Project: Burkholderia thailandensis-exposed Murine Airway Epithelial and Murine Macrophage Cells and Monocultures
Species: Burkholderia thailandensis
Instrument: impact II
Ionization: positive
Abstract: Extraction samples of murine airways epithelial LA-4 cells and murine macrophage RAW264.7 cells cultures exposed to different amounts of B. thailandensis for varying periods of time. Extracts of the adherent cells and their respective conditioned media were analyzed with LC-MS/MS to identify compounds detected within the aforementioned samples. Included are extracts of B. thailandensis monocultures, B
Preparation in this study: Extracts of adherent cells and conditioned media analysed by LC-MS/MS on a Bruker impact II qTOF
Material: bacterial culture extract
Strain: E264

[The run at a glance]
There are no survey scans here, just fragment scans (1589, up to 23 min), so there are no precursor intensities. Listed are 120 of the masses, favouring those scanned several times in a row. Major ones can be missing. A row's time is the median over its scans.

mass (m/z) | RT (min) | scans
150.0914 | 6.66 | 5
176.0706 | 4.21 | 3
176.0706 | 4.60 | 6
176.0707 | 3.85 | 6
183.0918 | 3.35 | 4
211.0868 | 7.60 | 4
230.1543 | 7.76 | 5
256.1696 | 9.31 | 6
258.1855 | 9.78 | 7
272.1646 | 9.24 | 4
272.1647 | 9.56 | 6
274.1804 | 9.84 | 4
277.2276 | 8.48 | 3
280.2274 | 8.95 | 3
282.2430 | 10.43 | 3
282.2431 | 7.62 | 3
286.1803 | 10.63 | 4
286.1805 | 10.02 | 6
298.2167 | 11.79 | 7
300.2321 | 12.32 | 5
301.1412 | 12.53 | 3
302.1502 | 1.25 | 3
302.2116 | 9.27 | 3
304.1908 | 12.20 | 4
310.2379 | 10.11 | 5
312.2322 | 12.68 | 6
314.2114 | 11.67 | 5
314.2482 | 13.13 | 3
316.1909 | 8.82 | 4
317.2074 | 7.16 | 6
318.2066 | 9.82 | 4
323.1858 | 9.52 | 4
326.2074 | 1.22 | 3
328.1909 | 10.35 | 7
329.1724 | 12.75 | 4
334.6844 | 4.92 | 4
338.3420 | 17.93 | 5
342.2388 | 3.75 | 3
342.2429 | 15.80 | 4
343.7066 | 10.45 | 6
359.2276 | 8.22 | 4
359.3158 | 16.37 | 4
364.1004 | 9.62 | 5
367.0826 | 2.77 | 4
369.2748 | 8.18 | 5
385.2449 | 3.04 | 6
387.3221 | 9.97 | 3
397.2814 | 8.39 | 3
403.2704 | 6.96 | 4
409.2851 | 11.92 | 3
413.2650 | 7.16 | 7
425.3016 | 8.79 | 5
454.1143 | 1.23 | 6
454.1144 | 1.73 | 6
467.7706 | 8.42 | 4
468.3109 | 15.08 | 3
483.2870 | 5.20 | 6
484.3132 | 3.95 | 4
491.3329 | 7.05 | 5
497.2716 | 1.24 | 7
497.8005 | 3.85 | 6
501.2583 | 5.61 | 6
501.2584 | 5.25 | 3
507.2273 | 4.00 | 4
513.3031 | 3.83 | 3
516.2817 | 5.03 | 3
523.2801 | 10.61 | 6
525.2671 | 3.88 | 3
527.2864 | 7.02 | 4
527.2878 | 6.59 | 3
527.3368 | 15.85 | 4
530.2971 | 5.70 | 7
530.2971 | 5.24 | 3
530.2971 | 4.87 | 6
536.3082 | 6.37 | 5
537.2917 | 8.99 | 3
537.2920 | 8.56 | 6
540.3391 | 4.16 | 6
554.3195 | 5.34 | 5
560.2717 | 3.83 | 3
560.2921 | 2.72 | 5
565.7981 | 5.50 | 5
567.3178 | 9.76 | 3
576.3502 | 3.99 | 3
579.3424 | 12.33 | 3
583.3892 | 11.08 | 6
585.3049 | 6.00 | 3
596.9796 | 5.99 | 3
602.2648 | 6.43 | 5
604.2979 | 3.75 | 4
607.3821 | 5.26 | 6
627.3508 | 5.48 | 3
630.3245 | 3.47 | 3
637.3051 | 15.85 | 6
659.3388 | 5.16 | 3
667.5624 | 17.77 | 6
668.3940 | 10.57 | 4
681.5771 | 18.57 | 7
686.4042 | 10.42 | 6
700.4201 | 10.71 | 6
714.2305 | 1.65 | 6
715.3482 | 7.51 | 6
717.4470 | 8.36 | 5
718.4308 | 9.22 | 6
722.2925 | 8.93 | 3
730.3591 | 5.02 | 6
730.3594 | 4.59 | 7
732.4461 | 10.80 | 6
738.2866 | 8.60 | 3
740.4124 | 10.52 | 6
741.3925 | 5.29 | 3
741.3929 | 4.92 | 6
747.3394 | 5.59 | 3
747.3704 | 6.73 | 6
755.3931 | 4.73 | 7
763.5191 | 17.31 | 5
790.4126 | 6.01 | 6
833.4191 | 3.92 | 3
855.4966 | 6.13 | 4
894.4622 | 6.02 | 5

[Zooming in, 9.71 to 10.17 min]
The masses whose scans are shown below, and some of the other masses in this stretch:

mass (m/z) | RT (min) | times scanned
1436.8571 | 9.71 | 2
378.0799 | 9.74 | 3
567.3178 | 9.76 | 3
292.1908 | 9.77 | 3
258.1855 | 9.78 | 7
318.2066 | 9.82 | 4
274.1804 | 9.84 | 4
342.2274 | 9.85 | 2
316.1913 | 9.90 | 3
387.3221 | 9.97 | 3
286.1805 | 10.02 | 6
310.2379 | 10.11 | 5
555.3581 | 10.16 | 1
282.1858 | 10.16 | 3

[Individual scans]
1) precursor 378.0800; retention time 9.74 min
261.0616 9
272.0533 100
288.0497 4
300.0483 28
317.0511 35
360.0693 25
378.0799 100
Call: Best formula C15H17NO9 as [M+Na]+; not identified further.
Peaks: 378.0799 precursor; 360.0693 C15H15NNaO8+ loss of H2O; 317.0511 C13H12NNaO7+•; 300.0483 C13H11NNaO6+ loss of C2H6O3; 272.0533 C12H11NNaO5+

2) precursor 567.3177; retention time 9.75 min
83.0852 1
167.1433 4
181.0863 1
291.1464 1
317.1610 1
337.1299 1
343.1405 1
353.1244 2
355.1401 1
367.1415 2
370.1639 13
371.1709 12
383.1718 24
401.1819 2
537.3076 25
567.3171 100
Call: Losses from the precursor: CH2O to 537.3076. By mass alone: 167.1433 C11H19O+, 83.0852 C6H11+. Candidate ion formulas, none certain: C31H43N4O6+, score 0.19.

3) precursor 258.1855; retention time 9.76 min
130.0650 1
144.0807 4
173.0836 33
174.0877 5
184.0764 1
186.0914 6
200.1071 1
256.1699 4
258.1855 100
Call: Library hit: HMHQ; C17H23NO; [M+H]+; c1(C)c(CCCCCCC)nc2ccccc2c1O.
Peaks: 258.1855 precursor; 200.1071 C13H14NO+ from *CCCc1nc2ccccc2c(O)c1C; 186.0914 C12H12NO+ from *CCc1nc2ccccc2c(O)c1C; 173.0836 C11H11NO+•; 144.0807 C10H10N+; 130.0650 C9H8N+

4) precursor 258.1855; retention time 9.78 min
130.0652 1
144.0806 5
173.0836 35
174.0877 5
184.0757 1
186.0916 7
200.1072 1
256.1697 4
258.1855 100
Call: [M+H]+ of HMHQ (C17H23NO); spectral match. n1c(CCCCCCC)c(C)c(O)c2ccccc12 Stereochemistry is not determined.
Peaks: 258.1855 precursor; 200.1072 C13H14NO+ from *CCCc1nc2ccccc2c(O)c1C; 186.0916 C12H12NO+ from *CCc1nc2ccccc2c(O)c1C; 173.0836 C11H11NO+•; 144.0806 C10H10N+; 130.0652 C9H8N+

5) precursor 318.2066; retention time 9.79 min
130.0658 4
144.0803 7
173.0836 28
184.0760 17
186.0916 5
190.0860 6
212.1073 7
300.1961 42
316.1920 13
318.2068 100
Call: The ion is best explained as C19H28NO3+.
Peaks: 318.2068 precursor; 300.1961 C19H26NO2+ loss of H2O; 190.0860 C11H12NO2+; 186.0916 C12H12NO+; 173.0836 C11H11NO+•; 144.0803 C10H10N+; 130.0658 C9H8N+

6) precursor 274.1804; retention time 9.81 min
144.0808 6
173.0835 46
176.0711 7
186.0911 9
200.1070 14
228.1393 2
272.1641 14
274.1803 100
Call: Likely formula C17H23NO2 ([M+H]+, ion C17H24NO2+).
Structure candidates for C17H23NO2 [M+H]+, most likely first: CCCCCCCc1c(C)c(O)c2ccccc2[n+]1[O-] (in silico), p=0.13; 3-heptyl-1-hydroxy-2-methylquinolin-4-one, CCCCCCCc1c(C)n(O)c2ccccc2c1=O, p=0.07; 2-n-octyl-4-hydroxyquinoline N-oxide, CCCCCCCCc1cc(O)c2ccccc2[n+]1[O-], p=0.06; other, p=0.74
Peaks: 274.1803 precursor; 200.1070 C13H14NO+ loss of C4H10O; 186.0911 C12H12NO+ loss of C5H12O; 176.0711 C10H10NO2+ loss of C7H14; 173.0835 C11H11NO+•; 144.0808 C10H10N+

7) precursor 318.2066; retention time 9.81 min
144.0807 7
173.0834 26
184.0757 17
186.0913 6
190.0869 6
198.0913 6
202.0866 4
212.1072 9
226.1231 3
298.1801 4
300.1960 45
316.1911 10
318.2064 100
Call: Precursor ion composition C19H28NO3+; no structure assigned.
Peaks: 318.2064 precursor; 300.1960 C19H26NO2+ loss of H2O; 202.0866 C12H12NO2+; 190.0869 C11H12NO2+; 186.0913 C12H12NO+; 173.0834 C11H11NO+•; 144.0807 C10H10N+

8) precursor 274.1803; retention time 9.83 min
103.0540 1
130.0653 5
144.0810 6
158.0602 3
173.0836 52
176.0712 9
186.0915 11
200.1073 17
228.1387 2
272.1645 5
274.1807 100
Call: Level 3: related to the [M+H]+ ion of HMHQ, CCCCCCCc1nc2ccccc2c(O)c1C, with +O (+15.9949 Da). That gives C17H23NO2 ([M+H]+). Suggests an extra oxygen (hydroxylated or oxidized form). The formula is firmer than the structure.
Peaks: 274.1807 precursor; 200.1073 C13H14NO+ loss of C4H10O; 186.0915 C12H12NO+ loss of C5H12O; 176.0712 C10H10NO2+ loss of C7H14; 173.0836 C11H11NO+•; 144.0810 C10H10N+; 130.0653 C9H8N+

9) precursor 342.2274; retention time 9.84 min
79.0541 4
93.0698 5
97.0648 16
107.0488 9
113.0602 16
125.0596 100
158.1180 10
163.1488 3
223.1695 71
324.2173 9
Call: The ion is C18H32NO5+.
Peaks: 324.2173 C18H30NO4+ loss of H2O; 223.1695 C14H23O2+; 158.1180 C8H16NO2+; 125.0596 C7H9O2+; 113.0602 C6H9O2+; 107.0488 C7H7O+; 97.0648 C6H9O+; 93.0698 C7H9+; 79.0541 C6H7+

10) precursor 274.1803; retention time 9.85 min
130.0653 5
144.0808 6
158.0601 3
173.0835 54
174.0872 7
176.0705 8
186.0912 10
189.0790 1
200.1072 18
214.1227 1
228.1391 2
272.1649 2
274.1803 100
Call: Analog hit: HMHQ | CCCCCCCc1nc2ccccc2c(O)c1C | [M+H]+ | delta +15.9949 | +O. So [M+H]+ of C17H23NO2. Probably an extra oxygen (hydroxylated or oxidized form); the site is not known. Treat the relationship as a lead only.
Peaks: 274.1803 precursor; 200.1072 C13H14NO+ loss of C4H10O; 186.0912 C12H12NO+ loss of C5H12O; 176.0705 C10H10NO2+ loss of C7H14; 173.0835 C11H11NO+•; 144.0808 C10H10N+; 130.0653 C9H8N+

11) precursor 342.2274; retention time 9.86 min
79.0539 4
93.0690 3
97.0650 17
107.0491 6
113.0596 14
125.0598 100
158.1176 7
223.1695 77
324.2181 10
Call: The ion is C18H32NO5+.
Peaks: 223.1695 C14H23O2+; 158.1176 C8H16NO2+; 125.0598 C7H9O2+; 113.0596 C6H9O2+; 107.0491 C7H7O+; 97.0650 C6H9O+; 79.0539 C6H7+

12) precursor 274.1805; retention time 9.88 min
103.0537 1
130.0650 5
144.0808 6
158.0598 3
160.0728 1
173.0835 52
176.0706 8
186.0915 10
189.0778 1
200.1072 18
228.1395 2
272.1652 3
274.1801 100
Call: Likely formula C17H23NO2 ([M+H]+, ion C17H24NO2+).
Structure candidates for C17H23NO2 [M+H]+, most likely first: CCCCCCCc1c(C)c(O)c2ccccc2[n+]1[O-] (in silico), p=0.13; 3-heptyl-1-hydroxy-2-methylquinolin-4-one, CCCCCCCc1c(C)n(O)c2ccccc2c1=O, p=0.07; 2-n-octyl-4-hydroxyquinoline N-oxide, CCCCCCCCc1cc(O)c2ccccc2[n+]1[O-], p=0.06; other, p=0.74
Peaks: 274.1801 precursor; 200.1072 C13H14NO+ loss of C4H10O; 186.0915 C12H12NO+ loss of C5H12O; 176.0706 C10H10NO2+ loss of C7H14; 173.0835 C11H11NO+•; 158.0598 C10H8NO+; 144.0808 C10H10N+; 130.0650 C9H8N+

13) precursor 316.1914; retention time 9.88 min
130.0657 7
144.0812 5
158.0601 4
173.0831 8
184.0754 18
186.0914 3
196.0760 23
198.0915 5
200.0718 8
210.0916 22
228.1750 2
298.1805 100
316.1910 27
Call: Likely formula C19H25NO3 ([M+H]+, ion C19H26NO3+).
Peaks: 316.1910 precursor; 298.1805 C19H24NO2+ loss of H2O; 198.0915 C13H12NO+; 184.0754 C12H10NO+; 144.0812 C10H10N+; 130.0657 C9H8N+

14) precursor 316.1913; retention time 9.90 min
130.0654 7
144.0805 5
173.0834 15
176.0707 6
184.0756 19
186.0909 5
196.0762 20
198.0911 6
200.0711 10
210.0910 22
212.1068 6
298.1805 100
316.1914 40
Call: Likely formula C19H25NO3 ([M+H]+, ion C19H26NO3+).
Peaks: 316.1914 precursor; 298.1805 C19H24NO2+ loss of H2O; 212.1068 C14H14NO+; 200.0711 C12H10NO2+; 198.0911 C13H12NO+; 186.0909 C12H12NO+; 184.0756 C12H10NO+; 176.0707 C10H10NO2+; 173.0834 C11H11NO+•; 144.0805 C10H10N+; 130.0654 C9H8N+

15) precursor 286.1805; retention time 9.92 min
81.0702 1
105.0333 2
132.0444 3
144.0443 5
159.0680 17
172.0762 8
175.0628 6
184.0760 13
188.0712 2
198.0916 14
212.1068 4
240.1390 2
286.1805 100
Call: C18H23NO2, [M+H]+: CCCCCC=CCc1c(C)c(O)c2ccccc2[n+]1[O-] or an isomer (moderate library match).
Peaks: 286.1805 precursor; 240.1390 C16H18NO+ loss of C2H6O; 212.1068 C14H14NO+ loss of C4H10O; 198.0916 C13H12NO+ loss of C5H12O; 188.0712 C11H10NO2+ loss of C7H14; 184.0760 C12H10NO+; 175.0628 C10H9NO2+•; 172.0762 C11H10NO+; 159.0680 C10H9NO+•; 144.0443 C9H6NO+; 132.0444 C8H6NO+

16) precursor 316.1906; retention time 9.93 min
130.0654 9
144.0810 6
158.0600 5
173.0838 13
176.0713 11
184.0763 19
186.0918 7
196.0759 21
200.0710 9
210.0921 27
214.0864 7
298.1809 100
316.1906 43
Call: Likely formula C19H25NO3 ([M+H]+, ion C19H26NO3+).
Peaks: 316.1906 precursor; 298.1809 C19H24NO2+ loss of H2O; 214.0864 C13H12NO2+; 200.0710 C12H10NO2+; 186.0918 C12H12NO+; 184.0763 C12H10NO+; 176.0713 C10H10NO2+; 173.0838 C11H11NO+•; 158.0600 C10H8NO+; 144.0810 C10H10N+; 130.0654 C9H8N+

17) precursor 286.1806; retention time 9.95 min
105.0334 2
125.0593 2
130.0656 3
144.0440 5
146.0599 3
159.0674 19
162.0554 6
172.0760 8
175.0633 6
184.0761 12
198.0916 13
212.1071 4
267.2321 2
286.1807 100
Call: Level 3: C18H23NO2 | [M+H]+ | c1ccc2c(O)c(C)c(CC=CCCCCC)[n+]([O-])c2c1 or isomer.
Peaks: 286.1807 precursor; 212.1071 C14H14NO+ loss of C4H10O; 198.0916 C13H12NO+ loss of C5H12O; 184.0761 C12H10NO+; 175.0633 C10H9NO2+•; 172.0760 C11H10NO+; 162.0554 C9H8NO2+; 159.0674 C10H9NO+•; 146.0599 C9H8NO+; 144.0440 C9H6NO+; 130.0656 C9H8N+

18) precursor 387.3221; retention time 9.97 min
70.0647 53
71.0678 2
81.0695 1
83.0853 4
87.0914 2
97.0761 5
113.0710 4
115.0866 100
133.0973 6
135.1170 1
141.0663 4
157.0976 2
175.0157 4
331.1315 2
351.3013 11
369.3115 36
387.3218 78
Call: Formula C21H42N2O4, ion [M+H]+. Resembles 3-hydroxyhexadecanoyl ornithine (CCCCCCCCCCCCCC(O)CC(=O)NC(CCCN)C(=O)O) but not peak for peak; possibly an isomer. Alternative with the same formula: (3-hydroxypentadecanoyl)lysine.
Peaks: 387.3218 precursor; 369.3115 C21H41N2O3+ loss of H2O; 351.3013 C21H39N2O2+ loss of 2 H2O; 133.0973 C5H13N2O2+; 115.0866 C5H11N2O+; 113.0710 C5H9N2O+; 83.0853 C6H11+; 81.0695 C6H9+; 70.0647 C4H8N+

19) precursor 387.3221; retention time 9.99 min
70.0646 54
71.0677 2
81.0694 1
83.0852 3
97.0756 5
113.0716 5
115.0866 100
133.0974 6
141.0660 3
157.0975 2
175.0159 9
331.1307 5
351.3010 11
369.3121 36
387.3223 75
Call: [M+H]+ of C21H42N2O4. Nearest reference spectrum 3-hydroxyhexadecanoyl ornithine, CCCCCCCCCCCCCC(O)CC(=O)NC(CCCN)C(=O)O; the fit is partial, so an isomer is as likely. Chain isomers are possible.
Peaks: 387.3223 precursor; 369.3121 C21H41N2O3+ loss of H2O; 351.3010 C21H39N2O2+ loss of 2 H2O; 133.0974 C5H13N2O2+; 115.0866 C5H11N2O+; 113.0716 C5H9N2O+; 83.0852 C6H11+; 81.0694 C6H9+; 70.0646 C4H8N+

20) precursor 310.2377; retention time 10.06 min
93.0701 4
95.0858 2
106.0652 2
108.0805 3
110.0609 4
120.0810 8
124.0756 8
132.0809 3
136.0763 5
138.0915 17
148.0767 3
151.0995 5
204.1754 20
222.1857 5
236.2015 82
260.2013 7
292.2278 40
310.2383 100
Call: The ion is C18H32NO3+.
Peaks: 310.2383 precursor; 292.2278 C18H30NO2+ loss of H2O; 260.2013 C17H26NO+; 236.2015 C15H26NO+ loss of C3H6O2; 222.1857 C14H24NO+ loss of C4H8O2; 204.1754 C14H22N+; 138.0915 C8H12NO+; 136.0763 C8H10NO+; 132.0809 C9H10N+; 124.0756 C7H10NO+; 120.0810 C8H10N+; 110.0609 C6H8NO+; 93.0701 C7H9+

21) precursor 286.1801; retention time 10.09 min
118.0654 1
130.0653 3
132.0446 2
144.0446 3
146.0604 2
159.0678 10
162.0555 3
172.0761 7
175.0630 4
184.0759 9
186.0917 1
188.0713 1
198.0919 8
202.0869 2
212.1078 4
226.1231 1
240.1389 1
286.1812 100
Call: C18H23NO2, [M+H]+: CCCCCC=CCc1c(C)c(O)c2ccccc2[n+]1[O-] or an isomer (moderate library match).
Peaks: 286.1812 precursor; 240.1389 C16H18NO+ loss of C2H6O; 226.1231 C15H16NO+ loss of C3H8O; 212.1078 C14H14NO+ loss of C4H10O; 202.0869 C12H12NO2+ loss of C6H12; 198.0919 C13H12NO+ loss of C5H12O; 188.0713 C11H10NO2+ loss of C7H14; 186.0917 C12H12NO+; 184.0759 C12H10NO+; 175.0630 C10H9NO2+•; 172.0761 C11H10NO+; 162.0555 C9H8NO2+; 159.0678 C10H9NO+•; 146.0604 C9H8NO+; 144.0446 C9H6NO+; 132.0446 C8H6NO+; 130.0653 C9H8N+; 118.0654 C8H8N+

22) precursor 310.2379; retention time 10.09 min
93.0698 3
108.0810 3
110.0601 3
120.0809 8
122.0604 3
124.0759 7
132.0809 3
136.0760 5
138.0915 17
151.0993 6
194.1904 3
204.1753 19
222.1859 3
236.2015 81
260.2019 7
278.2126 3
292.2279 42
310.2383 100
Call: The ion is C18H32NO3+.
Peaks: 310.2383 precursor; 292.2279 C18H30NO2+ loss of H2O; 236.2015 C15H26NO+ loss of C3H6O2; 222.1859 C14H24NO+ loss of C4H8O2; 204.1753 C14H22N+; 194.1904 C13H24N+; 138.0915 C8H12NO+; 136.0760 C8H10NO+; 124.0759 C7H10NO+; 120.0809 C8H10N+; 108.0810 C7H10N+; 93.0698 C7H9+

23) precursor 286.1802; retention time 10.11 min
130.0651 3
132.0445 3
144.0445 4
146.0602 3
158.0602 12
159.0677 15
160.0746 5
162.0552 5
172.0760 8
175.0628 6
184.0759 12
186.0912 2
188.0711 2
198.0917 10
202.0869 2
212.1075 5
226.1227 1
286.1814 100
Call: Level 2: C18H23NO2 | [M+H]+ | CCCCCC=CCc1c(C)c(O)c2ccccc2[n+]1[O-].
Peaks: 286.1814 precursor; 226.1227 C15H16NO+ loss of C3H8O; 212.1075 C14H14NO+ loss of C4H10O; 202.0869 C12H12NO2+ loss of C6H12; 198.0917 C13H12NO+ loss of C5H12O; 188.0711 C11H10NO2+ from *Cc1c(C)c(O)c2ccccc2[n+]1[O-]; 186.0912 C12H12NO+; 184.0759 C12H10NO+; 175.0628 C10H9NO2+•; 172.0760 C11H10NO+; 162.0552 C9H8NO2+; 159.0677 C10H9NO+•; 158.0602 C10H8NO+; 146.0602 C9H8NO+; 144.0445 C9H6NO+; 132.0445 C8H6NO+; 130.0651 C9H8N+

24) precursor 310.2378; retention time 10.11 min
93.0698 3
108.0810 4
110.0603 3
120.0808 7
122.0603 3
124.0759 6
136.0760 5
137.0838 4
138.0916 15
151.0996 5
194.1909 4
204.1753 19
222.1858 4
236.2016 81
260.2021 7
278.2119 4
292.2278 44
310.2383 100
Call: The ion is C18H32NO3+.
Peaks: 310.2383 precursor; 292.2278 C18H30NO2+ loss of H2O; 278.2119 C17H28NO2+ loss of CH4O; 236.2016 C15H26NO+ loss of C3H6O2; 222.1858 C14H24NO+ loss of C4H8O2; 204.1753 C14H22N+; 194.1909 C13H24N+; 138.0916 C8H12NO+; 136.0760 C8H10NO+; 124.0759 C7H10NO+; 120.0808 C8H10N+; 108.0810 C7H10N+

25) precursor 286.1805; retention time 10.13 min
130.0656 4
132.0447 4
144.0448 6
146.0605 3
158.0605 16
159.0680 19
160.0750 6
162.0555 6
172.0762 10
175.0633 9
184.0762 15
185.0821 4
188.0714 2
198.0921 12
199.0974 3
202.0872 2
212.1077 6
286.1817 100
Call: C18H23NO2, [M+H]+, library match (level 2). SMILES CCCCCC=CCc1c(C)c(O)c2ccccc2[n+]1[O-].
Peaks: 286.1817 precursor; 212.1077 C14H14NO+ loss of C4H10O; 202.0872 C12H12NO2+ loss of C6H12; 198.0921 C13H12NO+ loss of C5H12O; 188.0714 C11H10NO2+ from *Cc1c(C)c(O)c2ccccc2[n+]1[O-]; 184.0762 C12H10NO+; 175.0633 C10H9NO2+•; 172.0762 C11H10NO+; 162.0555 C9H8NO2+; 160.0750 C10H10NO+; 159.0680 C10H9NO+•; 158.0605 C10H8NO+; 146.0605 C9H8NO+; 144.0448 C9H6NO+; 132.0447 C8H6NO+; 130.0656 C9H8N+

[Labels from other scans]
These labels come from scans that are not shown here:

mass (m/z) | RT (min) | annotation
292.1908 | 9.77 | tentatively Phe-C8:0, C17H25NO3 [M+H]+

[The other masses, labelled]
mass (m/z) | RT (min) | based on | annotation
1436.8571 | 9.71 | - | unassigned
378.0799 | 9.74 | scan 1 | probably C15H17NO9 [M+Na]+
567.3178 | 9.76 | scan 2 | unassigned
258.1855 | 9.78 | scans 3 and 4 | putatively HMHQ, C17H23NO [M+H]+
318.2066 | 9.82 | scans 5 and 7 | C19H28NO3+
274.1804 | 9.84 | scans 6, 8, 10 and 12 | probably C17H23NO2 [M+H]+
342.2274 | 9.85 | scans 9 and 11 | C18H32NO5+
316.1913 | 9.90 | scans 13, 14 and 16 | probably C19H25NO3 [M+H]+
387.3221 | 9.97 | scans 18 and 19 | tentatively 3-hydroxyhexadecanoyl ornithine or an isomer, C21H42N2O4 [M+H]+
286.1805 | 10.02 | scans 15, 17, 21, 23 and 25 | putatively CCCCCC=CCc1c(C)c(O)c2ccccc2[n+]1[O-], C18H23NO2 [M+H]+
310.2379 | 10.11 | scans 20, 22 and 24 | C18H32NO3+
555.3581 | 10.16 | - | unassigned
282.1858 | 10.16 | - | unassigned